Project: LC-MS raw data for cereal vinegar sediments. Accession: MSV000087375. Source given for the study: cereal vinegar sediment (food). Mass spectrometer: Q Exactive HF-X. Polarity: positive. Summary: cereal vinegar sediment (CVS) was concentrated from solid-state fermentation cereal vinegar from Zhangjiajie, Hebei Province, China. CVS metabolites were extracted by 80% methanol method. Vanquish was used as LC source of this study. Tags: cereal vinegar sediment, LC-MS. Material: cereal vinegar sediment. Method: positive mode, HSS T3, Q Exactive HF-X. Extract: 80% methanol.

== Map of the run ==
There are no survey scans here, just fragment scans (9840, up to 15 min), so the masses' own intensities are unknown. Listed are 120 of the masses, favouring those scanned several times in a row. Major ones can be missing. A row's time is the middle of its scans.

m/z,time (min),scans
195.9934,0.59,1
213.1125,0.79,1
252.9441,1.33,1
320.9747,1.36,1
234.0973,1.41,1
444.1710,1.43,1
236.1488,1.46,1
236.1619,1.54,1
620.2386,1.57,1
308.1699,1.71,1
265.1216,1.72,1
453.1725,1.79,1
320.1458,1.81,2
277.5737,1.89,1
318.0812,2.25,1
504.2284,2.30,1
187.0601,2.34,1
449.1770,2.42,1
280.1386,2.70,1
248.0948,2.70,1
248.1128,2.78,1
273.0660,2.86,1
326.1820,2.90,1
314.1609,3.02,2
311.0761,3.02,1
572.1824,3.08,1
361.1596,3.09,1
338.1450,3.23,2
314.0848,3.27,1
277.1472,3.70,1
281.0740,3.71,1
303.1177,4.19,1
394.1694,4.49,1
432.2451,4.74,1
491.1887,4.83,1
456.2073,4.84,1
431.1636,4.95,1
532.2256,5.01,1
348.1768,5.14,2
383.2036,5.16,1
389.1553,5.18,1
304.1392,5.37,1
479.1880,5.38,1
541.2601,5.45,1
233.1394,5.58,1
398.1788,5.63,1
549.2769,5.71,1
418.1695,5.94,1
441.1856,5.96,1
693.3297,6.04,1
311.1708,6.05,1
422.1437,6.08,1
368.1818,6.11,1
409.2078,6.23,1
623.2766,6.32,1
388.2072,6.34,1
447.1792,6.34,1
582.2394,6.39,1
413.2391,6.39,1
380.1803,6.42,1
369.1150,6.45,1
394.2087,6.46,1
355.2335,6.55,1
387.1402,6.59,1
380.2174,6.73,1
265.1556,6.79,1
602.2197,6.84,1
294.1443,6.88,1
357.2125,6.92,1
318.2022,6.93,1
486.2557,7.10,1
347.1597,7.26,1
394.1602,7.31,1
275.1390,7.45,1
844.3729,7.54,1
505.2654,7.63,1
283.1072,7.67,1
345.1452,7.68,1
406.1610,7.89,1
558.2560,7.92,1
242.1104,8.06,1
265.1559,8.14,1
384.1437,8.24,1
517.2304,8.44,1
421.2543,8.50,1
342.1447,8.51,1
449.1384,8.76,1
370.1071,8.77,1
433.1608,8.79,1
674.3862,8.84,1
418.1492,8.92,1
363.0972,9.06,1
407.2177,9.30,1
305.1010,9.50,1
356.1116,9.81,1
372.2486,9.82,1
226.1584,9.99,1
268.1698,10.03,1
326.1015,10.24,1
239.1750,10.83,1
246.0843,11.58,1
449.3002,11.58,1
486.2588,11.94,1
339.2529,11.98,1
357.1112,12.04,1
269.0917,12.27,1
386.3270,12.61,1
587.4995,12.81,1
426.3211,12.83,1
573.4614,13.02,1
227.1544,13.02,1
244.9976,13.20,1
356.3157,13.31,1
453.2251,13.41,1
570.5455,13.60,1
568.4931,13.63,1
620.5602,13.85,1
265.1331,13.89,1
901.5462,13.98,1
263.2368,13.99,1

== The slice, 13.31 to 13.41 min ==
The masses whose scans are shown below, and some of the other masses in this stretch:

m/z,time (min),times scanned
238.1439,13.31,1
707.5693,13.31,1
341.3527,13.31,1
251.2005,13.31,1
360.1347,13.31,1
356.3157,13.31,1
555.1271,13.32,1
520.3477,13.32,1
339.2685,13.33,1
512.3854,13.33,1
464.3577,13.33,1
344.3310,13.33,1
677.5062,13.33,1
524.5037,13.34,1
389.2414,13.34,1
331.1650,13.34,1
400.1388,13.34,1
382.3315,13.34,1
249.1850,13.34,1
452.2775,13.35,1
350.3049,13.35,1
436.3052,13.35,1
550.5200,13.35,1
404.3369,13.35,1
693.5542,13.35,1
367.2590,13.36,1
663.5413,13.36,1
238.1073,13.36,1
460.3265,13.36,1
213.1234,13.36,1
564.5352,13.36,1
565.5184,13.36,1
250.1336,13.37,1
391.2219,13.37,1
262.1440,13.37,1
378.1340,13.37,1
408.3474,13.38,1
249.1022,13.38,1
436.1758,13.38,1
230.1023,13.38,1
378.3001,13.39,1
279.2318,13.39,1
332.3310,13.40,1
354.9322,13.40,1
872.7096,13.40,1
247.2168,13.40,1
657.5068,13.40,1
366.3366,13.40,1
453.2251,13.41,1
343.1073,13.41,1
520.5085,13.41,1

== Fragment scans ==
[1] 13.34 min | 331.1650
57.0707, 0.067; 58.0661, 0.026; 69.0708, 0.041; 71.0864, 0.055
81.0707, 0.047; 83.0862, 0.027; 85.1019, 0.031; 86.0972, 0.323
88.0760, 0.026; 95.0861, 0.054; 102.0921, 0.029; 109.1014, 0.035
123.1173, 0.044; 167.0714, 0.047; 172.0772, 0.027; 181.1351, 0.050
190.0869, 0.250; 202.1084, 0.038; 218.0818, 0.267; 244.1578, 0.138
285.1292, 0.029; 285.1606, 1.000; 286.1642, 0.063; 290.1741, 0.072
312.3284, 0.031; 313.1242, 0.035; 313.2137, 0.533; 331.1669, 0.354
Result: Composition C18H23N2O4+; not identified further. Confidence 0.93.
Assigned peaks:
  331.1669 precursor
  285.1606 C17H21N2O2+ (loss of CH2O2)
  244.1578 C15H20N2O+•
  218.0818 C12H12NO3+
  190.0869 C11H12NO2+
  181.1351 C10H17N2O+
  167.0714 C9H11O3+
  123.1173 C9H15+
  95.0861 C7H11+
  86.0972 C5H12N+
  81.0707 C6H9+
  71.0864 C5H11+
  69.0708 C5H9+
  57.0707 C4H9+

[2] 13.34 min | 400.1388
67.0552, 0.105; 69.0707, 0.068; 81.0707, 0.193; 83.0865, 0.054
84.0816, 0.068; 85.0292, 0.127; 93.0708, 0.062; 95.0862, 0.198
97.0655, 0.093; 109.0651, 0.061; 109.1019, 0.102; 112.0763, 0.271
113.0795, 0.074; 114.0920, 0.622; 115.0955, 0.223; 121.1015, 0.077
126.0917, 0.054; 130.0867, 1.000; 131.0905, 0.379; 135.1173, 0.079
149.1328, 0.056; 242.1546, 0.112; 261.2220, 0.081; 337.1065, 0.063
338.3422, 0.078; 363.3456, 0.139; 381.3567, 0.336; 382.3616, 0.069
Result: Fragments with one fitting formula: 149.1328 C11H17+, 135.1173 C10H15+, 130.0867 C6H12NO2+, 126.0917 C7H12NO+, 121.1015 C9H13+, 114.0920 C6H12NO+, 112.0763 C6H10NO+, 109.1019 C8H13+, 109.0651 C7H9O+, 97.0655 C6H9O+, 95.0862 C7H11+, 93.0708 C7H9+, 85.0292 C4H5O2+, 84.0816 C5H10N+, 81.0707 C6H9+, 69.0707 C5H9+.

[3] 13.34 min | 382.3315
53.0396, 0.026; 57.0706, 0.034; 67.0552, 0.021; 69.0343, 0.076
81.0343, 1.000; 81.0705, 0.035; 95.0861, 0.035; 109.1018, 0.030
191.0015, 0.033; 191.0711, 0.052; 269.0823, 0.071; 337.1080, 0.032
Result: Tentatively furan-2-ylmethyl octadecanoate, CCCCCCCCCCCCCCCCCC(=O)OCc1ccco1 or a related isomer (C23H40O3, [M+NH4]+). Confidence 0.50. Class: Fatty Acyls.
Possible structures for C23H40O3 [M+NH4]+ (probability):
  furan-2-ylmethyl octadecanoate, CCCCCCCCCCCCCCCCCC(=O)OCc1ccco1, p=35%
  not listed, p=65%
Assigned peaks:
  81.0343 C5H5O+
  69.0343 C4H5O+

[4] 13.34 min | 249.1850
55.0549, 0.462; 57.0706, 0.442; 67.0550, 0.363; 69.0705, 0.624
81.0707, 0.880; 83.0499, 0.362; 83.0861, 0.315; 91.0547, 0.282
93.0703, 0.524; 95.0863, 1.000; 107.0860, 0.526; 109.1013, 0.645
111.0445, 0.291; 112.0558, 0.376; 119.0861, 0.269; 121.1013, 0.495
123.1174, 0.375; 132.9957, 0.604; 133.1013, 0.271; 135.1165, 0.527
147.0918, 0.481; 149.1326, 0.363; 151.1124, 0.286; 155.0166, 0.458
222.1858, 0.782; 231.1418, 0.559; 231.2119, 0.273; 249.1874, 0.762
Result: Composition C16H25O2+; not identified further. Confidence 0.99.
Assigned peaks:
  249.1874 precursor
  151.1124 C10H15O+ (loss of C6H10O)
  149.1326 C11H17+
  135.1165 C10H15+
  133.1013 C10H13+
  123.1174 C9H15+
  121.1013 C9H13+
  119.0861 C9H11+
  111.0445 C6H7O2+
  109.1013 C8H13+
  107.0860 C8H11+
  95.0863 C7H11+
  93.0703 C7H9+
  91.0547 C7H7+
  83.0861 C6H11+
  83.0499 C5H7O+
  81.0707 C6H9+
  69.0705 C5H9+
  67.0550 C5H7+
  57.0706 C4H9+
  55.0549 C4H7+

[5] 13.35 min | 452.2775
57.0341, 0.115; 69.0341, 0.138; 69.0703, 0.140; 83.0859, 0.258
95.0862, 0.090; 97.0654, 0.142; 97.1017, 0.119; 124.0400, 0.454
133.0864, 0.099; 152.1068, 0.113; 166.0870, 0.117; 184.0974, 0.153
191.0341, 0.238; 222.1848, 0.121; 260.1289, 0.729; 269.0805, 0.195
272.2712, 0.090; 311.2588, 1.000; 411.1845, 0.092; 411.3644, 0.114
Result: Level 3: LPE 16:1 | C21H42NO7P | [M+H]+.
Assigned peaks:
  311.2588 C19H35O3+
  269.0805 C9H18O7P+
  191.0341 C10H7O4+
  184.0974 C9H14NO3+
  166.0870 C9H12NO2+
  152.1068 C9H14NO+
  133.0864 C6H13O3+
  124.0400 C6H6NO2+
  97.1017 C7H13+
  97.0654 C6H9O+
  95.0862 C7H11+
  83.0859 C6H11+
  69.0703 C5H9+
  69.0341 C4H5O+
  57.0341 C3H5O+

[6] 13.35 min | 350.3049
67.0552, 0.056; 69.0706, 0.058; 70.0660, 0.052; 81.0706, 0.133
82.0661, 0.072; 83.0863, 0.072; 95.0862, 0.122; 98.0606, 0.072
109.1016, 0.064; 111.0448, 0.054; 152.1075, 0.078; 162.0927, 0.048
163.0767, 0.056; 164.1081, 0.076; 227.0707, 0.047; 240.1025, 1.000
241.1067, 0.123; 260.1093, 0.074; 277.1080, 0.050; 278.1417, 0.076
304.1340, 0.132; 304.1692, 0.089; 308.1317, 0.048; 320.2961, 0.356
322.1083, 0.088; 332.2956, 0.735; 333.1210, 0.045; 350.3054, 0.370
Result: Composition C22H40NO2+; not identified further. Confidence 0.98.
Assigned peaks:
  350.3054 precursor
  332.2956 C22H38NO+ (loss of H2O)
  320.2961 C21H38NO+ (loss of CH2O)
  164.1081 C10H14NO+
  163.0767 C10H11O2+
  162.0927 C10H12NO+
  152.1075 C9H14NO+
  111.0448 C6H7O2+
  109.1016 C8H13+
  98.0606 C5H8NO+
  95.0862 C7H11+
  83.0863 C6H11+
  82.0661 C5H8N+
  81.0706 C6H9+
  70.0660 C4H8N+
  69.0706 C5H9+
  67.0552 C5H7+

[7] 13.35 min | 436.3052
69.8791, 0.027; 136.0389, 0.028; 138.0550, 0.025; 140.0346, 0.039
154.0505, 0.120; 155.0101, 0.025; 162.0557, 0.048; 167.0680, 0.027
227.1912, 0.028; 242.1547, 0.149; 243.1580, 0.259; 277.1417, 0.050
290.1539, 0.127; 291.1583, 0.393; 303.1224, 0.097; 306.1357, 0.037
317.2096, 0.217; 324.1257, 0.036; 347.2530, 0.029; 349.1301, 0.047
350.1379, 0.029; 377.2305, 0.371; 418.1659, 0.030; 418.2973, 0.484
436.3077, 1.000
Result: Mass differences fit H2O to 418.2973. Fragments with one fitting formula: 154.0505 C7H8NO3+, 140.0346 C6H6NO3+.

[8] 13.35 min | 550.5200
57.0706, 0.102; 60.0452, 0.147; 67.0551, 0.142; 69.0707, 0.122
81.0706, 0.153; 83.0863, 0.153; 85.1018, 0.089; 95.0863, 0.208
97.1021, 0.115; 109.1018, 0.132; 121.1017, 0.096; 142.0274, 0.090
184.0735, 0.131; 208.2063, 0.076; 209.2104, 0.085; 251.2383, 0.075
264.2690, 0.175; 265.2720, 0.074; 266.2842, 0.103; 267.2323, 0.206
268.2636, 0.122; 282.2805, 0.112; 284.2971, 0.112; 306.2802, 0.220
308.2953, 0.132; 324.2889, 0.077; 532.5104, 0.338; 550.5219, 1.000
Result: ceramide; Cer 35:2;O2; C35H67NO3; [M+H]+.
Assigned peaks:
  550.5219 precursor
  532.5104 C35H66NO2+ (loss of H2O)
  308.2953 C20H38NO+
  306.2802 C20H36NO+
  282.2805 C18H36NO+
  267.2323 C17H31O2+
  264.2690 C18H34N+
  251.2383 C17H31O+
  208.2063 C14H26N+
  121.1017 C9H13+
  109.1018 C8H13+
  97.1021 C7H13+
  95.0863 C7H11+
  85.1018 C6H13+
  83.0863 C6H11+
  81.0706 C6H9+
  69.0707 C5H9+
  67.0551 C5H7+
  60.0452 C2H6NO+
  57.0706 C4H9+

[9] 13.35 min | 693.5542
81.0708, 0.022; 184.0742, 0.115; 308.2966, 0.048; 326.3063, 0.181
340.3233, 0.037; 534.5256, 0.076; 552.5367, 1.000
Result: Composition C37H78N2O7P+; not identified further. Confidence 0.97. Class: Organic phosphoric acids and derivatives.
Assigned peaks:
  552.5367 C35H70NO3+
  534.5256 C35H68NO2+
  326.3063 C20H40NO2+
  308.2966 C20H38NO+
  184.0742 C5H15NO4P+

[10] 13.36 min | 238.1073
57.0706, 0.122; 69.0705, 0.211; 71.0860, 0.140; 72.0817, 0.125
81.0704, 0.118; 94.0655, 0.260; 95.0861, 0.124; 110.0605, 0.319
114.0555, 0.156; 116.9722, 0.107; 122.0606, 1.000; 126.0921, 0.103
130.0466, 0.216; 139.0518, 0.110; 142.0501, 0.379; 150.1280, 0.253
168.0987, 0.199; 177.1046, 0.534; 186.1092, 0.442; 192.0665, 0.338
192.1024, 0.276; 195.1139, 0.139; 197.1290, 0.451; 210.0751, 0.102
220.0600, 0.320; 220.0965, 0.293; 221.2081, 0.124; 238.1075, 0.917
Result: Ion C12H16NO4+, likely [M+H]+ of C12H15NO4; structure open. Confidence 0.81.
Assigned peaks:
  238.1075 precursor
  192.1024 C11H14NO2+ (loss of CH2O2)
  192.0665 C10H10NO3+ (loss of C2H6O)
  150.1280 C10H16N+ (loss of C2O4)
  142.0501 C6H8NO3+ (loss of C6H8O)
  126.0921 C7H12NO+
  122.0606 C7H8NO+
  114.0555 C5H8NO2+
  110.0605 C6H8NO+
  95.0861 C7H11+
  94.0655 C6H8N+
  81.0704 C6H9+
  72.0817 C4H10N+
  71.0860 C5H11+
  69.0705 C5H9+
  57.0706 C4H9+

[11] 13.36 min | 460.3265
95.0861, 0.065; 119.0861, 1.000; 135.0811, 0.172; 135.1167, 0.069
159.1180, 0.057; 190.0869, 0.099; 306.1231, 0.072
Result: Tentative composition C24H46NO7+. Confidence 0.66.
Assigned peaks:
  190.0869 C11H12NO2+
  159.1180 C12H15+
  135.1167 C10H15+
  135.0811 C9H11O+
  119.0861 C9H11+
  95.0861 C7H11+

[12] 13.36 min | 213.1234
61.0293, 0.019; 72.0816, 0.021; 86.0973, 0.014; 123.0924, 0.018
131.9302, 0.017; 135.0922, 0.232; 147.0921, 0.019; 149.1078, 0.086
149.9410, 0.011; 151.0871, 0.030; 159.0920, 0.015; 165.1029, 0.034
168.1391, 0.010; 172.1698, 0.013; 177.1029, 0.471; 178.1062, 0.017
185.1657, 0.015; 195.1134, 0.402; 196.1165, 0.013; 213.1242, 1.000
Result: Ion C10H17N2O3+, likely [M+H]+ of C10H16N2O3; structure open. Confidence 0.99.
Possible structures for C10H16N2O3 [M+H]+ (probability):
  Cc1cnc(C)c(CC(O)C(O)CO)n1 (in silico), p=8%
  4-(5,6-dimethylpyrazin-2-yl)butane-1,2,3-triol, Cc1ncc(CC(O)C(O)CO)nc1C, p=7%
  Cc1cnc(CC(O)C(O)CO)c(C)n1 (in silico), p=4%
  not listed, p=81%
Assigned peaks:
  213.1242 precursor
  195.1134 C10H15N2O2+ (loss of H2O)
  177.1029 C10H13N2O+ (loss of 2 H2O)
  165.1029 C9H13N2O+ (loss of CH4O2)
  151.0871 C8H11N2O+ (loss of C2H6O2)
  149.1078 C9H13N2+ (loss of CH2O2 + H2O)
  135.0922 C8H11N2+ (loss of C2H6O3)
  72.0816 C4H10N+
  61.0293 C2H5O2+

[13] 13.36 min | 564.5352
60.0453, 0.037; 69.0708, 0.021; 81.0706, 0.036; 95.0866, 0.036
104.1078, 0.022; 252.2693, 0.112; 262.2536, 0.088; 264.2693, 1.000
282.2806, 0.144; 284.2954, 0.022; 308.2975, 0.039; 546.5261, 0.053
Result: Fragments are those of a ceramide. Mass fits Cer 18:1;O2/18:1, C36H69NO3, as [M+H]+.
Assigned peaks:
  546.5261 C36H68NO2+ (loss of H2O)
  282.2806 C18H36NO+
  264.2693 C18H34N+
  262.2536 C18H32N+
  252.2693 C17H34N+

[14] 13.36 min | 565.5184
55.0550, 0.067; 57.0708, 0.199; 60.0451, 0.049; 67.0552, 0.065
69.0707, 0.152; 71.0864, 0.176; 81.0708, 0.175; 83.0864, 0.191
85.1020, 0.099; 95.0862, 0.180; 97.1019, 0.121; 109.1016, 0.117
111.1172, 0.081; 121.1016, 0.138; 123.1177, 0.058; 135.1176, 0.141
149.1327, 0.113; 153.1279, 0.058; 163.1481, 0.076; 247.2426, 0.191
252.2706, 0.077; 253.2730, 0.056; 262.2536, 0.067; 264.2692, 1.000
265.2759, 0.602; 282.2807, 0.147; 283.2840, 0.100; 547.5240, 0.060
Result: Tentative composition C36H69O4+. A better scan would help confirm this. Confidence 0.84.
Assigned peaks:
  247.2426 C18H31+
  163.1481 C12H19+
  153.1279 C10H17O+
  149.1327 C11H17+
  135.1176 C10H15+
  123.1177 C9H15+
  121.1016 C9H13+
  111.1172 C8H15+
  109.1016 C8H13+
  97.1019 C7H13+
  95.0862 C7H11+
  85.1020 C6H13+
  83.0864 C6H11+
  81.0708 C6H9+
  71.0864 C5H11+
  69.0707 C5H9+
  67.0552 C5H7+
  57.0708 C4H9+
  55.0550 C4H7+

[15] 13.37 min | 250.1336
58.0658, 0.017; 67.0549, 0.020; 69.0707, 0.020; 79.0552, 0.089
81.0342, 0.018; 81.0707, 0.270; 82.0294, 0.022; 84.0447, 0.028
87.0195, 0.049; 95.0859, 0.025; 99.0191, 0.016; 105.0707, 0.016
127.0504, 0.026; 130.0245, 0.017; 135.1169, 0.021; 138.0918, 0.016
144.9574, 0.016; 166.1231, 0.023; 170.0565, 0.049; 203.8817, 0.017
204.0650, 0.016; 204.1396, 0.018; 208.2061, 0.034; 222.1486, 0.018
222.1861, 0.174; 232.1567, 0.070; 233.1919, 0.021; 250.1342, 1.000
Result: Fragments with one fitting formula: 105.0707 C8H9+, 95.0859 C7H11+, 84.0447 C4H6NO+, 81.0707 C6H9+, 69.0707 C5H9+, 67.0549 C5H7+, 58.0658 C3H8N+.

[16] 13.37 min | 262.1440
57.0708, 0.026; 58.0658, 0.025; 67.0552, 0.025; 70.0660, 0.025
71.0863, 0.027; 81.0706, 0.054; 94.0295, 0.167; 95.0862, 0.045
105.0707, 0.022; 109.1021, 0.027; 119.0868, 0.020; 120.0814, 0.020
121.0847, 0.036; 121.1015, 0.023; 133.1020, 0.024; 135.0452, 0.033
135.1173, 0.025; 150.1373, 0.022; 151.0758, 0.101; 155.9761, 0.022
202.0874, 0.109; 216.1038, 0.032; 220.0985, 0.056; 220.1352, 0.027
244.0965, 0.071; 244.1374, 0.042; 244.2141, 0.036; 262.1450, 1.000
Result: Composition C15H20NO3+; not identified further. Confidence 0.99.
Assigned peaks:
  262.1450 precursor
  220.0985 C12H14NO3+ (loss of C3H6)
  216.1038 C13H14NO2+ (loss of C2H6O)
  202.0874 C12H12NO2+ (loss of C3H8O)
  151.0758 C9H11O2+
  135.1173 C10H15+
  135.0452 C8H7O2+
  133.1020 C10H13+
  121.1015 C9H13+
  120.0814 C8H10N+
  119.0868 C9H11+
  109.1021 C8H13+
  105.0707 C8H9+
  95.0862 C7H11+
  94.0295 C5H4NO+
  81.0706 C6H9+
  71.0863 C5H11+
  70.0660 C4H8N+
  67.0552 C5H7+
  58.0658 C3H8N+
  57.0708 C4H9+

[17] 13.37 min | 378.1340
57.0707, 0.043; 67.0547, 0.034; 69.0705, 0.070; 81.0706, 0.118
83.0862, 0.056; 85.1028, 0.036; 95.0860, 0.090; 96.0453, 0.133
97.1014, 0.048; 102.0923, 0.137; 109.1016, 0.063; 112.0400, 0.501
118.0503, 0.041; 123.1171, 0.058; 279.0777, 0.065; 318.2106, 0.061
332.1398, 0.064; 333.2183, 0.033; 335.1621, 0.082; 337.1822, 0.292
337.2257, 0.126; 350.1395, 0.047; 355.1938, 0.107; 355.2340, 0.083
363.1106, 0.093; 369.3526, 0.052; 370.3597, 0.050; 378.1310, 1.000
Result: Fragments with one fitting formula: 123.1171 C9H15+, 118.0503 C4H8NO3+, 112.0400 C5H6NO2+, 109.1016 C8H13+, 102.0923 C5H12NO+, 97.1014 C7H13+, 96.0453 C5H6NO+, 95.0860 C7H11+, 83.0862 C6H11+, 81.0706 C6H9+, 69.0705 C5H9+, 67.0547 C5H7+, 57.0707 C4H9+.

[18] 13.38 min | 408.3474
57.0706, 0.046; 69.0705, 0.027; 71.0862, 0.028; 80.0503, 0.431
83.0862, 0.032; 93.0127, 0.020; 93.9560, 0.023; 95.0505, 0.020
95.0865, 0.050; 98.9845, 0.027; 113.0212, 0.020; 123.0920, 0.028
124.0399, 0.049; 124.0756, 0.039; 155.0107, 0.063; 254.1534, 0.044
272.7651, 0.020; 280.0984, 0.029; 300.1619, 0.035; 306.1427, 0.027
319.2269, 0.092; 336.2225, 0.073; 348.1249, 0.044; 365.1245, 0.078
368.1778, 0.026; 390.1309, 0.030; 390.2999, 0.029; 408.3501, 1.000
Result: Ranked ion formulas (unconfirmed): C25H46NO3+ 0.30. Fragments with one fitting formula: 124.0399 C6H6NO2+, 123.0920 C7H11N2+, 83.0862 C6H11+, 80.0503 C5H6N+, 71.0862 C5H11+, 69.0705 C5H9+, 57.0706 C4H9+.

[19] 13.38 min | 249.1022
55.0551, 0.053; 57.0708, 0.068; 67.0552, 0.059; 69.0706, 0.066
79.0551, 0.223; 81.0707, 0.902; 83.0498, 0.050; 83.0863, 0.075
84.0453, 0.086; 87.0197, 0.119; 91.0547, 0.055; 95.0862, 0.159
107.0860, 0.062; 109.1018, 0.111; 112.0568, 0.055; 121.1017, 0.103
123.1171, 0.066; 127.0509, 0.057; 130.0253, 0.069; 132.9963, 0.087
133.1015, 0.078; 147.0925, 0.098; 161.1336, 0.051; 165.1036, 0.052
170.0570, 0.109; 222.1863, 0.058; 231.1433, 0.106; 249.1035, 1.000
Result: Ranked ion formulas (unconfirmed): C16H13N2O+ 0.79. Top candidate: [M+H]+ of C16H12N2O. If C16H13N2O+: peaks explained: 91.0547 C7H7+, 84.0453 C4H6NO+, 83.0498 C5H7O+, 79.0551 C6H7+, 67.0552 C5H7+, 55.0551 C4H7+.

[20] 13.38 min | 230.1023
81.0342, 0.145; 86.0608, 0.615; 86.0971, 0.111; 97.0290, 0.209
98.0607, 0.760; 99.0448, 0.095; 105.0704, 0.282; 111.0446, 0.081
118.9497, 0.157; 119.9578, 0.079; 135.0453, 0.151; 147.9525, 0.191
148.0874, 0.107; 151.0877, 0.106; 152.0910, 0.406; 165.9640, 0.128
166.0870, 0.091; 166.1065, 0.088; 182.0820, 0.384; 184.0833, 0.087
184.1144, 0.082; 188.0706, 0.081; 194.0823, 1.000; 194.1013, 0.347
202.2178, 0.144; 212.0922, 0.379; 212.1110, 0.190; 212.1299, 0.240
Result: Composition C10H16NO5+; not identified further. Confidence 0.99.
Assigned peaks:
  212.0922 C10H14NO4+ (loss of H2O)
  194.0823 C10H12NO3+ (loss of 2 H2O)
  182.0820 C9H12NO3+ (loss of CH4O2)
  166.0870 C9H12NO2+ (loss of CH2O2 + H2O)
  135.0453 C8H7O2+
  111.0446 C6H7O2+
  105.0704 C8H9+
  99.0448 C5H7O2+
  98.0607 C5H8NO+
  97.0290 C5H5O2+
  86.0971 C5H12N+
  86.0608 C4H8NO+
  81.0342 C5H5O+

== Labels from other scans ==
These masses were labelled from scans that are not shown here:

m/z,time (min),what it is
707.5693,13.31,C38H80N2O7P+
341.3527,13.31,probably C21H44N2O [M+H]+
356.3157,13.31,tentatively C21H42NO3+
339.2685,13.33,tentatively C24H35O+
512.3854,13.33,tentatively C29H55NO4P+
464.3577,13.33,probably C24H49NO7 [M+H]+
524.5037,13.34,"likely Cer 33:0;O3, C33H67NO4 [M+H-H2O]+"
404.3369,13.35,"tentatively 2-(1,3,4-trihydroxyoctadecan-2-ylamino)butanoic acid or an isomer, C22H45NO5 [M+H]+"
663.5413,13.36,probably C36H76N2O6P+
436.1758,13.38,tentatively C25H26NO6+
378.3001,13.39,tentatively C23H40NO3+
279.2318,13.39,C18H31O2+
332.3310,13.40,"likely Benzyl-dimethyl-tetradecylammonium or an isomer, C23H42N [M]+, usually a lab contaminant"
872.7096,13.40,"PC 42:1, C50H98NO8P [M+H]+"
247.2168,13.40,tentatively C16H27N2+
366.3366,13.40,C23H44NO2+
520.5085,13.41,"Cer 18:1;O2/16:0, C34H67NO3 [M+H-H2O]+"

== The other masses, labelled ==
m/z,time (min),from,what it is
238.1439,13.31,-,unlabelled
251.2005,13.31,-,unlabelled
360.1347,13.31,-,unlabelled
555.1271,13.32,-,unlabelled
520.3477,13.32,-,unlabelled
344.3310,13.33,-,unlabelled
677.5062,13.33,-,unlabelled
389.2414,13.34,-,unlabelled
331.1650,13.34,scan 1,C18H23N2O4+
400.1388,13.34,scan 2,unlabelled
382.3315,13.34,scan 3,"tentatively furan-2-ylmethyl octadecanoate or an isomer, C23H40O3 [M+NH4]+"
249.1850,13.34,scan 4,C16H25O2+
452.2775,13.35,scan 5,"LPE 16:1, C21H42NO7P [M+H]+"
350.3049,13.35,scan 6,C22H40NO2+
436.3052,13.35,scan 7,unlabelled
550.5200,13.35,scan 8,"Cer 35:2;O2, C35H67NO3 [M+H]+"
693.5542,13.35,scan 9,C37H78N2O7P+
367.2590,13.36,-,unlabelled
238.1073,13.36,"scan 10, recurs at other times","probably C12H15NO4 [M+H]+ (perhaps background, or a peak's tail)"
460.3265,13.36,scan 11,tentatively C24H46NO7+
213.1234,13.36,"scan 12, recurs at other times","probably C10H16N2O3 [M+H]+ (perhaps background, or a peak's tail)"
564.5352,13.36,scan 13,"Cer 18:1;O2/18:1, C36H69NO3 [M+H]+"
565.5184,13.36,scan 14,tentatively C36H69O4+
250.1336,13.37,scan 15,unlabelled
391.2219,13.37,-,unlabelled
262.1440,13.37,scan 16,C15H20NO3+
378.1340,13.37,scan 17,unlabelled
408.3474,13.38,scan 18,unlabelled
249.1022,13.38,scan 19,unlabelled
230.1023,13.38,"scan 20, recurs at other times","C10H16NO5+ (perhaps background, or a peak's tail)"
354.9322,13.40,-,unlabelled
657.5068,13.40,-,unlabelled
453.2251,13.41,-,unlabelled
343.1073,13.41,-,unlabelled